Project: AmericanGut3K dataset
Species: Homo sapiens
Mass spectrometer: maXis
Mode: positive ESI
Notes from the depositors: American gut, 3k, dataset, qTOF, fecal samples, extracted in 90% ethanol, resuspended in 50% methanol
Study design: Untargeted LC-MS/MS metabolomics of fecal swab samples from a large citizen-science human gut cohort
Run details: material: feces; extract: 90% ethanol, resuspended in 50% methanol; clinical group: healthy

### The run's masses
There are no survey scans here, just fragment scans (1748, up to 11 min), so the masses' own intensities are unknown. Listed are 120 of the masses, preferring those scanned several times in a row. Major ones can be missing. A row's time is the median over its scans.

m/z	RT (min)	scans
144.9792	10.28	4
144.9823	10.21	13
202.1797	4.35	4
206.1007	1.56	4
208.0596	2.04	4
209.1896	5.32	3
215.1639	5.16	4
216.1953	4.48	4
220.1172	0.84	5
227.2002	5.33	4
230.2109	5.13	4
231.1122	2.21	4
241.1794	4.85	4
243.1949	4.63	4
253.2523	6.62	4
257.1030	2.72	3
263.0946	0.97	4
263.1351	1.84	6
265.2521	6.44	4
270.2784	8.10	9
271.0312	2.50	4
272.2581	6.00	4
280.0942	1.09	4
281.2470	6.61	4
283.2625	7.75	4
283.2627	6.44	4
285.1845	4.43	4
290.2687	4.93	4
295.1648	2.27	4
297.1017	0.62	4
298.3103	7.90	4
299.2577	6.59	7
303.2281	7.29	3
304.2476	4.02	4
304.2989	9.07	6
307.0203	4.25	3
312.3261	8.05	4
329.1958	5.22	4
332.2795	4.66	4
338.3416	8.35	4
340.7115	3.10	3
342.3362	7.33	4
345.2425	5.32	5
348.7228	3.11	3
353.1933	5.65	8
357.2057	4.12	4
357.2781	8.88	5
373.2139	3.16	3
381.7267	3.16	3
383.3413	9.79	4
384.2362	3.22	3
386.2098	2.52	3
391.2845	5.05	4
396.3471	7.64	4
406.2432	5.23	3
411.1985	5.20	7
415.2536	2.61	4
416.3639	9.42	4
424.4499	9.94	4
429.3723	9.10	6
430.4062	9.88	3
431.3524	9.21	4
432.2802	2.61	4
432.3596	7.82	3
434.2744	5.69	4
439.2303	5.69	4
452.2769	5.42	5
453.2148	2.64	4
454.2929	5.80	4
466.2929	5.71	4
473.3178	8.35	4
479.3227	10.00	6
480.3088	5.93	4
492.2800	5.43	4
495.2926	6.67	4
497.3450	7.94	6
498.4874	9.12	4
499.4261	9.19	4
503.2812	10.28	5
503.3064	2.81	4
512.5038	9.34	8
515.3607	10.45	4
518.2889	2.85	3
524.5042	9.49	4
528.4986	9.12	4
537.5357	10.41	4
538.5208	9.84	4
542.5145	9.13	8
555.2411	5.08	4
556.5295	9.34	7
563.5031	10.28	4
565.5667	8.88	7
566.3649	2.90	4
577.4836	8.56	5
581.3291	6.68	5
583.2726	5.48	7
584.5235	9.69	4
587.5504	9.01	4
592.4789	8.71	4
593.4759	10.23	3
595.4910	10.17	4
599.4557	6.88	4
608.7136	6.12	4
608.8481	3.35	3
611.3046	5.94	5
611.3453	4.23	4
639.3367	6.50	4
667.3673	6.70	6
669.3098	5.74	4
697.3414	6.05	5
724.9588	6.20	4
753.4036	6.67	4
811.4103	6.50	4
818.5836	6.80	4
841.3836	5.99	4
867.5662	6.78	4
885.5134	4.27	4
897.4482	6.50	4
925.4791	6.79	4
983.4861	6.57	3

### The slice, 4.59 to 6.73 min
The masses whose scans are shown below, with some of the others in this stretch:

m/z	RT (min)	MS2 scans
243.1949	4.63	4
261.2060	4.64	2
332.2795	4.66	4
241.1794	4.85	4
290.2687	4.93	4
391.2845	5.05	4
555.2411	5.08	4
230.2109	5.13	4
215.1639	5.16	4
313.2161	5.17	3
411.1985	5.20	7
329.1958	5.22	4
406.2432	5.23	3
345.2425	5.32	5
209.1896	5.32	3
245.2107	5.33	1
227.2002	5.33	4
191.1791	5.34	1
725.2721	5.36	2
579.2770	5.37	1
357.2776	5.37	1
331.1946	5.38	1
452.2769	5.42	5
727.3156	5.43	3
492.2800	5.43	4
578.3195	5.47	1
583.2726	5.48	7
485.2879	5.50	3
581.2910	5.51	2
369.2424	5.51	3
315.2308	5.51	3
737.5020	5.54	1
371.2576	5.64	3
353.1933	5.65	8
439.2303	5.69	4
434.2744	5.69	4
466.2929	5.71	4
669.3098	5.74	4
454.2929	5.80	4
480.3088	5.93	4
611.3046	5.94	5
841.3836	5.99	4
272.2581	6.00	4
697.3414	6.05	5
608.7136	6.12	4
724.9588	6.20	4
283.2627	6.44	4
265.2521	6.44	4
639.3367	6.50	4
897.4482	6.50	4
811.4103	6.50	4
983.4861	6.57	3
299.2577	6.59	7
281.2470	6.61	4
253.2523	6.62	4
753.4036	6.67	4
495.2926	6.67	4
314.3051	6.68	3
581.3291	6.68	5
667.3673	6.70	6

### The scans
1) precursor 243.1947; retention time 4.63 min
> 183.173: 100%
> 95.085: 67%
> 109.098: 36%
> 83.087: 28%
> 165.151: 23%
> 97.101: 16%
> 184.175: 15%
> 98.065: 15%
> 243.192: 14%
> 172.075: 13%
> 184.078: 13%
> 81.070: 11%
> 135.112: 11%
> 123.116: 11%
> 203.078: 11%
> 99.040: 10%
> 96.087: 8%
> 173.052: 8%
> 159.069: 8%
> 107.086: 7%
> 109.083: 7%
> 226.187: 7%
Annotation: Likely formula C14H26O3 ([M+H]+, ion C14H27O3+).
Peak formulas, by exact mass: m/z 81.070 C6H9+ (C8H18O3 lost); m/z 95.085 C7H11+ (C7H16O3 lost); m/z 97.101 C7H13+ (C7H14O3 lost); m/z 107.086 C8H11+; m/z 123.116 C9H15+ (C5H12O3 lost); m/z 183.173 C12H23O+ (C2H4O2 lost); m/z 243.192 precursor

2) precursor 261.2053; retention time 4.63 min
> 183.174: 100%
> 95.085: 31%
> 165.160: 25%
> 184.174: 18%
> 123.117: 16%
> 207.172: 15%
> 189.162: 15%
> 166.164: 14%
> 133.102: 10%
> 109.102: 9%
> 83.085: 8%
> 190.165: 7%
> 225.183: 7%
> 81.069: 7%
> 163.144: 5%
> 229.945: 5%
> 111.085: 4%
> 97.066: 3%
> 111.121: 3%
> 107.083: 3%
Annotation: Tentative composition C14H29O4+. Another ion of the same compound would help confirm this.
Peak formulas, by exact mass: m/z 81.069 C6H9+; m/z 83.085 C6H11+ (C8H18O4 lost); m/z 95.085 C7H11+; m/z 123.117 C9H15+; m/z 183.174 C12H23O+ (C2H6O3 lost); m/z 189.162 C14H21+; m/z 225.183 C14H25O2+ (2 H2O lost)

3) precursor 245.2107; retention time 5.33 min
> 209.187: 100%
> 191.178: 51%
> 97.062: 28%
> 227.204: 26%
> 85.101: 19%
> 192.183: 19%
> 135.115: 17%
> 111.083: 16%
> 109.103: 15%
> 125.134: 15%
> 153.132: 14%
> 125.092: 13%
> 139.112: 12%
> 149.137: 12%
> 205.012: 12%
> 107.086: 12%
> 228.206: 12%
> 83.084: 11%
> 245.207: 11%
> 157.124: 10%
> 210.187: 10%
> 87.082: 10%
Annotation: The ion is C14H29O3+. Another ion of the same compound would help confirm this.

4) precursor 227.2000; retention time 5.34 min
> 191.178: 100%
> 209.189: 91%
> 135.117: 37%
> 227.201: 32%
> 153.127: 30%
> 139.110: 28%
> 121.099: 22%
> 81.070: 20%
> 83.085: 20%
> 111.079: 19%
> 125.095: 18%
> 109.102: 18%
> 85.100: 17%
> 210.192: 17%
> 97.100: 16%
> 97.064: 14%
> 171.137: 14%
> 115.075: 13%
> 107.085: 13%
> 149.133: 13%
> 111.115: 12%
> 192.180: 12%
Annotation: Tentatively delta-Tetradecalactone, CCCCCCCCCC1CCCC(=O)O1 or a related isomer (C14H26O2, [M+H]+).
Peak formulas, by exact mass: m/z 81.070 C6H9+ (C8H18O2 lost); m/z 83.085 C6H11+ (C8H16O2 lost); m/z 85.100 C6H13+ (C8H14O2 lost); m/z 97.064 C6H9O+ (C8H18O lost); m/z 97.100 C7H13+ (C7H14O2 lost); m/z 107.085 C8H11+; m/z 109.102 C8H13+ (C6H14O2 lost); m/z 111.079 C7H11O+ (C7H16O lost); m/z 111.115 C8H15+ (C6H12O2 lost); m/z 115.075 C6H11O2+ (C8H16 lost); m/z 125.095 C8H13O+ (C6H14O lost); m/z 139.110 C9H15O+ (C5H12O lost); m/z 153.127 C10H17O+ (C4H10O lost); m/z 171.137 C10H19O2+ (C4H8 lost); m/z 191.178 C14H23+ (2 H2O lost); m/z 209.189 C14H25O+ (H2O lost); m/z 227.201 precursor
Structure candidates for C14H26O2 [M+H]+, most likely first: delta-Tetradecalactone, CCCCCCCCCC1CCCC(=O)O1: 0.36; gamma-Tetradecalactone, CCCCCCCCCCC1CCC(=O)O1: 0.07; 8-heptyloxocan-2-one, CCCCCCCC1CCCCCC(=O)O1: 0.04; something else: 0.53

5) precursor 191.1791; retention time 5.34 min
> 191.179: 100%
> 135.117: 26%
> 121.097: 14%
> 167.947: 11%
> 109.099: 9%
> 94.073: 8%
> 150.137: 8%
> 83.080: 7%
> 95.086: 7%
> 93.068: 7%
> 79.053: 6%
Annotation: Elutes with scan 4, and the two masses fit one molecule, C14H26O2, as [M+H]+ there and [M+H-2H2O]+ here. So this ion is probably C14H23+.

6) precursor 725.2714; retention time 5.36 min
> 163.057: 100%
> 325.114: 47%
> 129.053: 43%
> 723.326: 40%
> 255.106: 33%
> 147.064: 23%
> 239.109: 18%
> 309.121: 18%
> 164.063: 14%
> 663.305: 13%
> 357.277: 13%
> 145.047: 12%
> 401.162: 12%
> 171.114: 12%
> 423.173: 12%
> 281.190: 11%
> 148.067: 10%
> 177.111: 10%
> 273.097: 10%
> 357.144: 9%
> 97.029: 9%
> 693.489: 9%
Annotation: Precursor loses C12H20O10 to 401.162. No formula scored well. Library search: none.

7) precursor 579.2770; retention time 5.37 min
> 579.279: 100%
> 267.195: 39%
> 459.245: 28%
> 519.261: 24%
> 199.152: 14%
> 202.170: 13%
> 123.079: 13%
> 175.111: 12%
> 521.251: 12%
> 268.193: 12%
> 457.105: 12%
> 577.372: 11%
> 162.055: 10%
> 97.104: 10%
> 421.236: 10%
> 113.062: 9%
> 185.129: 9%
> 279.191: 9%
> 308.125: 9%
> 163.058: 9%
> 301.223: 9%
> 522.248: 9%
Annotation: Tentative composition C28H44NaO11+. This scan alone may not settle the call.

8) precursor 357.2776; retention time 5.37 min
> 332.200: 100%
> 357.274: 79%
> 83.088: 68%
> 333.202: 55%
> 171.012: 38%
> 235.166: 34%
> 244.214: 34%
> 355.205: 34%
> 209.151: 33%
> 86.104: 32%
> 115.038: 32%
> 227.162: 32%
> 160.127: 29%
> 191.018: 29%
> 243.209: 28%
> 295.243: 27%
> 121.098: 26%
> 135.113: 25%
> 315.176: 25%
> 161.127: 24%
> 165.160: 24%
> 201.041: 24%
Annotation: The ion is C24H37O2+. This scan alone may not settle the call.

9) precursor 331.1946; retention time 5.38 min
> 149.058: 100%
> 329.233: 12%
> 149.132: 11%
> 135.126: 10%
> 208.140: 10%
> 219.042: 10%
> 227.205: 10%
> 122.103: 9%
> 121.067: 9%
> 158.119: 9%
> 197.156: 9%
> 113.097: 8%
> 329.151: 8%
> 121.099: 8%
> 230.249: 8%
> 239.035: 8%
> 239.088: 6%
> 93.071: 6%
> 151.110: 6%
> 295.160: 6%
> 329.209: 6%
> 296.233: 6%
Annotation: Tentative composition C17H31O4S+. This scan alone may not settle the call.
Peak formulas, by exact mass: m/z 93.071 C7H9+; m/z 121.067 C5H13OS+; m/z 149.058 C9H9O2+; m/z 149.132 C11H17+ (C6H14O4S lost)

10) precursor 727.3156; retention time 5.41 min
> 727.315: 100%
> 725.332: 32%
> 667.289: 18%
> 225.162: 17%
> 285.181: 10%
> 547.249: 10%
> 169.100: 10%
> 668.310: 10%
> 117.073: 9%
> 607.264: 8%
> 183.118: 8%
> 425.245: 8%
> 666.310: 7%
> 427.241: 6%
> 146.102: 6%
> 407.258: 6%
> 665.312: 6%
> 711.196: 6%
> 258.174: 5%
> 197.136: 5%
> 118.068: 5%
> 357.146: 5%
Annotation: Tentative composition C33H52NaO16+. Another ion of the same compound would help confirm this.

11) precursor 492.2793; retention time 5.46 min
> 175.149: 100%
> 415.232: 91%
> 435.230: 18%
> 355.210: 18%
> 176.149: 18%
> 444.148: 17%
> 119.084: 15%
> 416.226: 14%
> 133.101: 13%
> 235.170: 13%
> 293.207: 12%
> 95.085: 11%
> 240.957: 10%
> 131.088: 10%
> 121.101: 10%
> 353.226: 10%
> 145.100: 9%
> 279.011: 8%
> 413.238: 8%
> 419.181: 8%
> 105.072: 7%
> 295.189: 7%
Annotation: The ion is C23H42NO10+. This scan alone may not settle the call.

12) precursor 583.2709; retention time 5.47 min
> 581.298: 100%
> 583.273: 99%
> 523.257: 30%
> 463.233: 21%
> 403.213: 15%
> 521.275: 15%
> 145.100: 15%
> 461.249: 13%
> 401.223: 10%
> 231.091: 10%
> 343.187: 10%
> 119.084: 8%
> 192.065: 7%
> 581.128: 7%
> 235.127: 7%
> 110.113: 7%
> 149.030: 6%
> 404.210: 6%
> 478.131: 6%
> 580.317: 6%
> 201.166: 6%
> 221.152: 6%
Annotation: Tentative composition C27H44NaO12+. This scan alone may not settle the call.

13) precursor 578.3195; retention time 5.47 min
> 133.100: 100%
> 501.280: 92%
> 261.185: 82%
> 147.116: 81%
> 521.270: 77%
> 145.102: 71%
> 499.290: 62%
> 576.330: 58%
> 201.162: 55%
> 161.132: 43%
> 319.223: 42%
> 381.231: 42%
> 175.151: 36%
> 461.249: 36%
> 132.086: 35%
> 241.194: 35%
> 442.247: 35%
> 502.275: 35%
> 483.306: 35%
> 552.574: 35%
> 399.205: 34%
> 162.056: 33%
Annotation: Tentative composition C27H48NO12+. This scan alone may not settle the call.

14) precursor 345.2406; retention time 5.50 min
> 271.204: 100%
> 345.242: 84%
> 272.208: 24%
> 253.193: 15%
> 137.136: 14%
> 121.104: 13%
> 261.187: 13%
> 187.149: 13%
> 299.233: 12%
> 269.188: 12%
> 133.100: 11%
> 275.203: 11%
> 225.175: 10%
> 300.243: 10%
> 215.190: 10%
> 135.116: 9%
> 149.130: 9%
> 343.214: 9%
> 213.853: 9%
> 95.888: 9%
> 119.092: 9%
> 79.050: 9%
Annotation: Likely formula C22H32O3 ([M+H]+, ion C22H33O3+).
Peak formulas, by exact mass: m/z 133.100 C10H13+; m/z 135.116 C10H15+; m/z 253.193 C19H25+ (C3H8O3 lost); m/z 269.188 C19H25O+ (C3H8O2 lost); m/z 271.204 C19H27O+ (C3H6O2 lost); m/z 300.243 C21H32O+•; m/z 345.242 precursor
Structure candidates for C22H32O3 [M+H]+, most likely first: 17beta-hydroxy-5alpha-androst-1-en-3-one propionate, CCC(=O)OC1CCC2C3CCC4CC(=O)C=CC4(C)C3CCC12C: 0.32; CCC(=O)OC1CCC2C3CCC4=CCCCC4(C=O)C3CCC12C: 0.07; something else: 0.61

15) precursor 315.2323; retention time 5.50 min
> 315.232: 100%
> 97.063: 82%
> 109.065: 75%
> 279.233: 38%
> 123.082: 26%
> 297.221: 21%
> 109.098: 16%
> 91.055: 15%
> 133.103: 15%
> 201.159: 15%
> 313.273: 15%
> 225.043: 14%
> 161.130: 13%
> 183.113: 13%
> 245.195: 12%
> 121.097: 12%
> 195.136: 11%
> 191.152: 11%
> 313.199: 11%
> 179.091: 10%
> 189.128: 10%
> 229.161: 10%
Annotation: The ion is C21H31O2+. This scan alone may not settle the call.

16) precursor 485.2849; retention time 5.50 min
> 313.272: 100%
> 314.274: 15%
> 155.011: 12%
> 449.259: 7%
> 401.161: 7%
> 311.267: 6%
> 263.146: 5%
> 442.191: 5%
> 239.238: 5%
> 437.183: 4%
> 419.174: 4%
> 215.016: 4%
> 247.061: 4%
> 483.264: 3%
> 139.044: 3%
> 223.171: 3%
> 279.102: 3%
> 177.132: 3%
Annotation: Probably LPG 16:0, C22H45O9P, as [M+H]+.
Peak formulas, by exact mass: m/z 263.146 C12H23O6+; m/z 313.272 C19H37O3+ (C3H9O6P lost)

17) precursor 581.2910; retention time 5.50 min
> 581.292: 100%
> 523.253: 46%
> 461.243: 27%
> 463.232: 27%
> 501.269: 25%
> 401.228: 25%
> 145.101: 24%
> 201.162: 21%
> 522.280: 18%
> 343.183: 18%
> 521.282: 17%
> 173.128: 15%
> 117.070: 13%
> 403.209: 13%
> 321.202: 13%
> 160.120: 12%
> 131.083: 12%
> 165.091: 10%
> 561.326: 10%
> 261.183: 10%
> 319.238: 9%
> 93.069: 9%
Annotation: Tentative composition C30H45O11+. This scan alone may not settle the call.
Peak formulas, by exact mass: m/z 93.069 C7H9+; m/z 117.070 C9H9+; m/z 145.101 C11H13+; m/z 165.091 C10H13O2+; m/z 201.162 C15H21+; m/z 261.183 C17H25O2+; m/z 401.228 C24H33O5+ (C6H12O6 lost); m/z 403.209 C23H31O6+ (C7H14O5 lost); m/z 463.232 C25H35O8+ (C5H10O3 lost); m/z 501.269 C25H41O10+ (C5H4O lost); m/z 522.280 C28H42O9+•; m/z 523.253 C27H39O10+ (C3H6O lost); m/z 581.292 precursor

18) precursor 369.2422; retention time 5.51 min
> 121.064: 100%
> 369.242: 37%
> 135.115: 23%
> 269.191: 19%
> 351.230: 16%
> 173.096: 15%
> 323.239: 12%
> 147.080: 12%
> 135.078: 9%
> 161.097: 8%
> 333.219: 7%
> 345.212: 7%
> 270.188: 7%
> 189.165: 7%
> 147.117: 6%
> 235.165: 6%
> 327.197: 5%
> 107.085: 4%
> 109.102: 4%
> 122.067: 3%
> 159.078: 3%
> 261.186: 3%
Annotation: Tentative composition C24H33O3+. This scan alone may not settle the call.
Peak formulas, by exact mass: m/z 107.085 C8H11+; m/z 121.064 C8H9O+; m/z 147.080 C10H11O+; m/z 147.117 C11H15+; m/z 173.096 C12H13O+ (C12H20O2 lost); m/z 333.219 C24H29O+ (2 H2O lost); m/z 351.230 C24H31O2+ (H2O lost); m/z 369.242 precursor

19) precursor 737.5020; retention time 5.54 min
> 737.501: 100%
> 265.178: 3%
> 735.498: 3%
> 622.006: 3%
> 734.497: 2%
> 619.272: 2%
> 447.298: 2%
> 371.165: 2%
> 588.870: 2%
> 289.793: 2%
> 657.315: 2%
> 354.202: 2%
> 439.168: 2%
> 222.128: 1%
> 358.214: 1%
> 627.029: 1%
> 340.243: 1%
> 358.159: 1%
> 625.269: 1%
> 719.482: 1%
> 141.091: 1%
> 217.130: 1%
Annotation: The ion is C36H74NaO13+. Another ion of the same compound would help confirm this.

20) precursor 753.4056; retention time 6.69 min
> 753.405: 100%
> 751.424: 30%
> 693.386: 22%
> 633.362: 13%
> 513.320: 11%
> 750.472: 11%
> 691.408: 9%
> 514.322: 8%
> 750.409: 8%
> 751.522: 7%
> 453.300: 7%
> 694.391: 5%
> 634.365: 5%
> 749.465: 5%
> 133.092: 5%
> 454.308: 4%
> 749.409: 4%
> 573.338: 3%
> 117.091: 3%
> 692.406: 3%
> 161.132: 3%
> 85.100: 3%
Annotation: Precursor loses C2H4O2 to 693.386, C6H12O6 to 573.338. Fragments with one fitting formula: 161.132 C12H17+, 117.091 C6H13O2+, 85.100 C6H13+. No formula scored well. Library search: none.

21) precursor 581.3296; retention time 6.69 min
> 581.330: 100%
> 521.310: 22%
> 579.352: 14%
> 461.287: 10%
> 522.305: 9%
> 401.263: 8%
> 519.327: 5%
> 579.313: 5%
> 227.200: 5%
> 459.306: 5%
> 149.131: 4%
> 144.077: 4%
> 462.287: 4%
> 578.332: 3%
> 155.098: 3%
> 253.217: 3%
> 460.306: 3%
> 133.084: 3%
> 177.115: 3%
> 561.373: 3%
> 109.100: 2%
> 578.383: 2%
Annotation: Tentative composition C31H49O10+. This scan alone may not settle the call.

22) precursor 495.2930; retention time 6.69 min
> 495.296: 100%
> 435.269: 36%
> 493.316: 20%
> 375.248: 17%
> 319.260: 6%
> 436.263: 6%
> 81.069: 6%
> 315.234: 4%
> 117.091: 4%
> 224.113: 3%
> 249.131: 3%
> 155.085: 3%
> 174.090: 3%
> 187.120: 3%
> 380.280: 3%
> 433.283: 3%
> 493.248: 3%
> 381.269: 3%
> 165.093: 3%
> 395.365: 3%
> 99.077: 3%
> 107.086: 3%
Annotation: Precursor loses C2H4O2 to 435.269, C6H8O6 to 319.260. Fragments with one fitting formula: 155.085 C12H11+, 81.069 C6H9+. No formula scored well. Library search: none.

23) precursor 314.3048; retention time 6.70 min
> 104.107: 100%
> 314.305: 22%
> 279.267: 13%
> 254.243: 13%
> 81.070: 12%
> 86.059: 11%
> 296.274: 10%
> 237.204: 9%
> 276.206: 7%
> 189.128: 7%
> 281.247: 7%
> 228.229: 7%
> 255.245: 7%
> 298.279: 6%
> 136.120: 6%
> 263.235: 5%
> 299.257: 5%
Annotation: Tentative composition C19H40NO2+.
Peak formulas, by exact mass: m/z 81.070 C6H9+; m/z 86.059 C4H8NO+; m/z 104.107 C5H14NO+; m/z 279.267 C19H35O+ (H2O + NH3 lost); m/z 314.305 precursor
Structure candidates for C19H39NO2 [M+H]+, most likely first: N-[(2R)-1-hydroxy-3-methylbutan-2-yl]tetradecanamide, CCCCCCCCCCCCCC(=O)NC(CO)C(C)C: 0.13; 3-(dimethylamino)propyl tetradecanoate, CCCCCCCCCCCCCC(=O)OCCCN(C)C: 0.07; CC(C)(CNC(C)(C)C)COC(C)(C)CCC(=O)C(C)(C)C: 0.03; something else: 0.77

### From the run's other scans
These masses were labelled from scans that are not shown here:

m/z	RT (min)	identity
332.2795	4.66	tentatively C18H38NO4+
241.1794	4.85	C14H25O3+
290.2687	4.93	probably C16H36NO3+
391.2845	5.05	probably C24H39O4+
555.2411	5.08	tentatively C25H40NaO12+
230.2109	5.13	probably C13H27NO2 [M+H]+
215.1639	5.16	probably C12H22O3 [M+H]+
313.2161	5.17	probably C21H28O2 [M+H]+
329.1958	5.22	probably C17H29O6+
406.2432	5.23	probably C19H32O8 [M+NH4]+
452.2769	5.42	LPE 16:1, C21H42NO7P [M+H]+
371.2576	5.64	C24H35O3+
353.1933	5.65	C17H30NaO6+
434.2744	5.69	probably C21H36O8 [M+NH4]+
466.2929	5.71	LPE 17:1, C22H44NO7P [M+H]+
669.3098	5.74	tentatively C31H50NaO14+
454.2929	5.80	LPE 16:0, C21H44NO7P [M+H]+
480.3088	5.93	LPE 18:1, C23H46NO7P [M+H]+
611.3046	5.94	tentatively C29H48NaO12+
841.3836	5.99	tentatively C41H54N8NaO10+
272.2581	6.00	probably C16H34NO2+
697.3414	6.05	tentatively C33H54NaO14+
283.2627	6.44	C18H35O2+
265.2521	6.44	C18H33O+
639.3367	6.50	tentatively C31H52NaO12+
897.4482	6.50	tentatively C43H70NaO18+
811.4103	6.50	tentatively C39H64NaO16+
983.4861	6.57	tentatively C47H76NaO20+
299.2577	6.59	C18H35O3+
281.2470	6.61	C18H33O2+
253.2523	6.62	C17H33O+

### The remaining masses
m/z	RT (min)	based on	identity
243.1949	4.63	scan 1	probably C14H26O3 [M+H]+
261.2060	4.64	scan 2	tentatively C14H29O4+
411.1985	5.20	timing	probably [M+Na]+ of the molecule that gives 406.2432 (C19H32O8)
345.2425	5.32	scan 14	probably C22H32O3 [M+H]+
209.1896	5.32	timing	probably [M+H-H2O]+ of the molecule that gives 227.2002 (tentatively delta-Tetradecalactone or an isomer)
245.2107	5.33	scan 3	probably C14H29O3+
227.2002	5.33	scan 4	tentatively delta-Tetradecalactone or an isomer, C14H26O2 [M+H]+
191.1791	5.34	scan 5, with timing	probably [M+H-2H2O]+ of the molecule that gives 227.2002 (tentatively delta-Tetradecalactone or an isomer)
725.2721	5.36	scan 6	unlabelled
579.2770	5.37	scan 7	tentatively C28H44NaO11+
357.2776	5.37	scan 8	probably C24H37O2+
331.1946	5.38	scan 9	tentatively C17H31O4S+
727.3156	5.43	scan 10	tentatively C33H52NaO16+
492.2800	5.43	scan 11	probably C23H42NO10+
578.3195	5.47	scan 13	tentatively C27H48NO12+
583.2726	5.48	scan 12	tentatively C27H44NaO12+
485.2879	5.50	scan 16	likely LPG 16:0, C22H45O9P [M+H]+
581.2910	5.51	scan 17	tentatively C30H45O11+
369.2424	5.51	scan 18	tentatively C24H33O3+
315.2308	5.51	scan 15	probably C21H31O2+
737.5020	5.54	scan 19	probably C36H74NaO13+
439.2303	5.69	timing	probably [M+Na]+ of the molecule that gives 434.2744 (C21H36O8)
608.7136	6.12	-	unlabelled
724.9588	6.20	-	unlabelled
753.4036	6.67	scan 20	unlabelled
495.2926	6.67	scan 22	unlabelled
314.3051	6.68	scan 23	tentatively C19H40NO2+
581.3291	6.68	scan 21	tentatively C31H49O10+
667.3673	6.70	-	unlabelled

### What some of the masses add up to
- At 5.23 min, 2 masses probably come from one molecule, C19H32O8: 406.2432 [M+NH4]+ and 411.1985 [M+Na]+.
- At 5.33 min, 3 masses probably come from one molecule, tentatively delta-Tetradecalactone or an isomer (C14H26O2): 227.2002 [M+H]+, 209.1896 [M+H-H2O]+ and 191.1791 [M+H-2H2O]+.
- At 5.69 min, 2 masses probably come from one molecule, C21H36O8: 434.2744 [M+NH4]+ and 439.2303 [M+Na]+.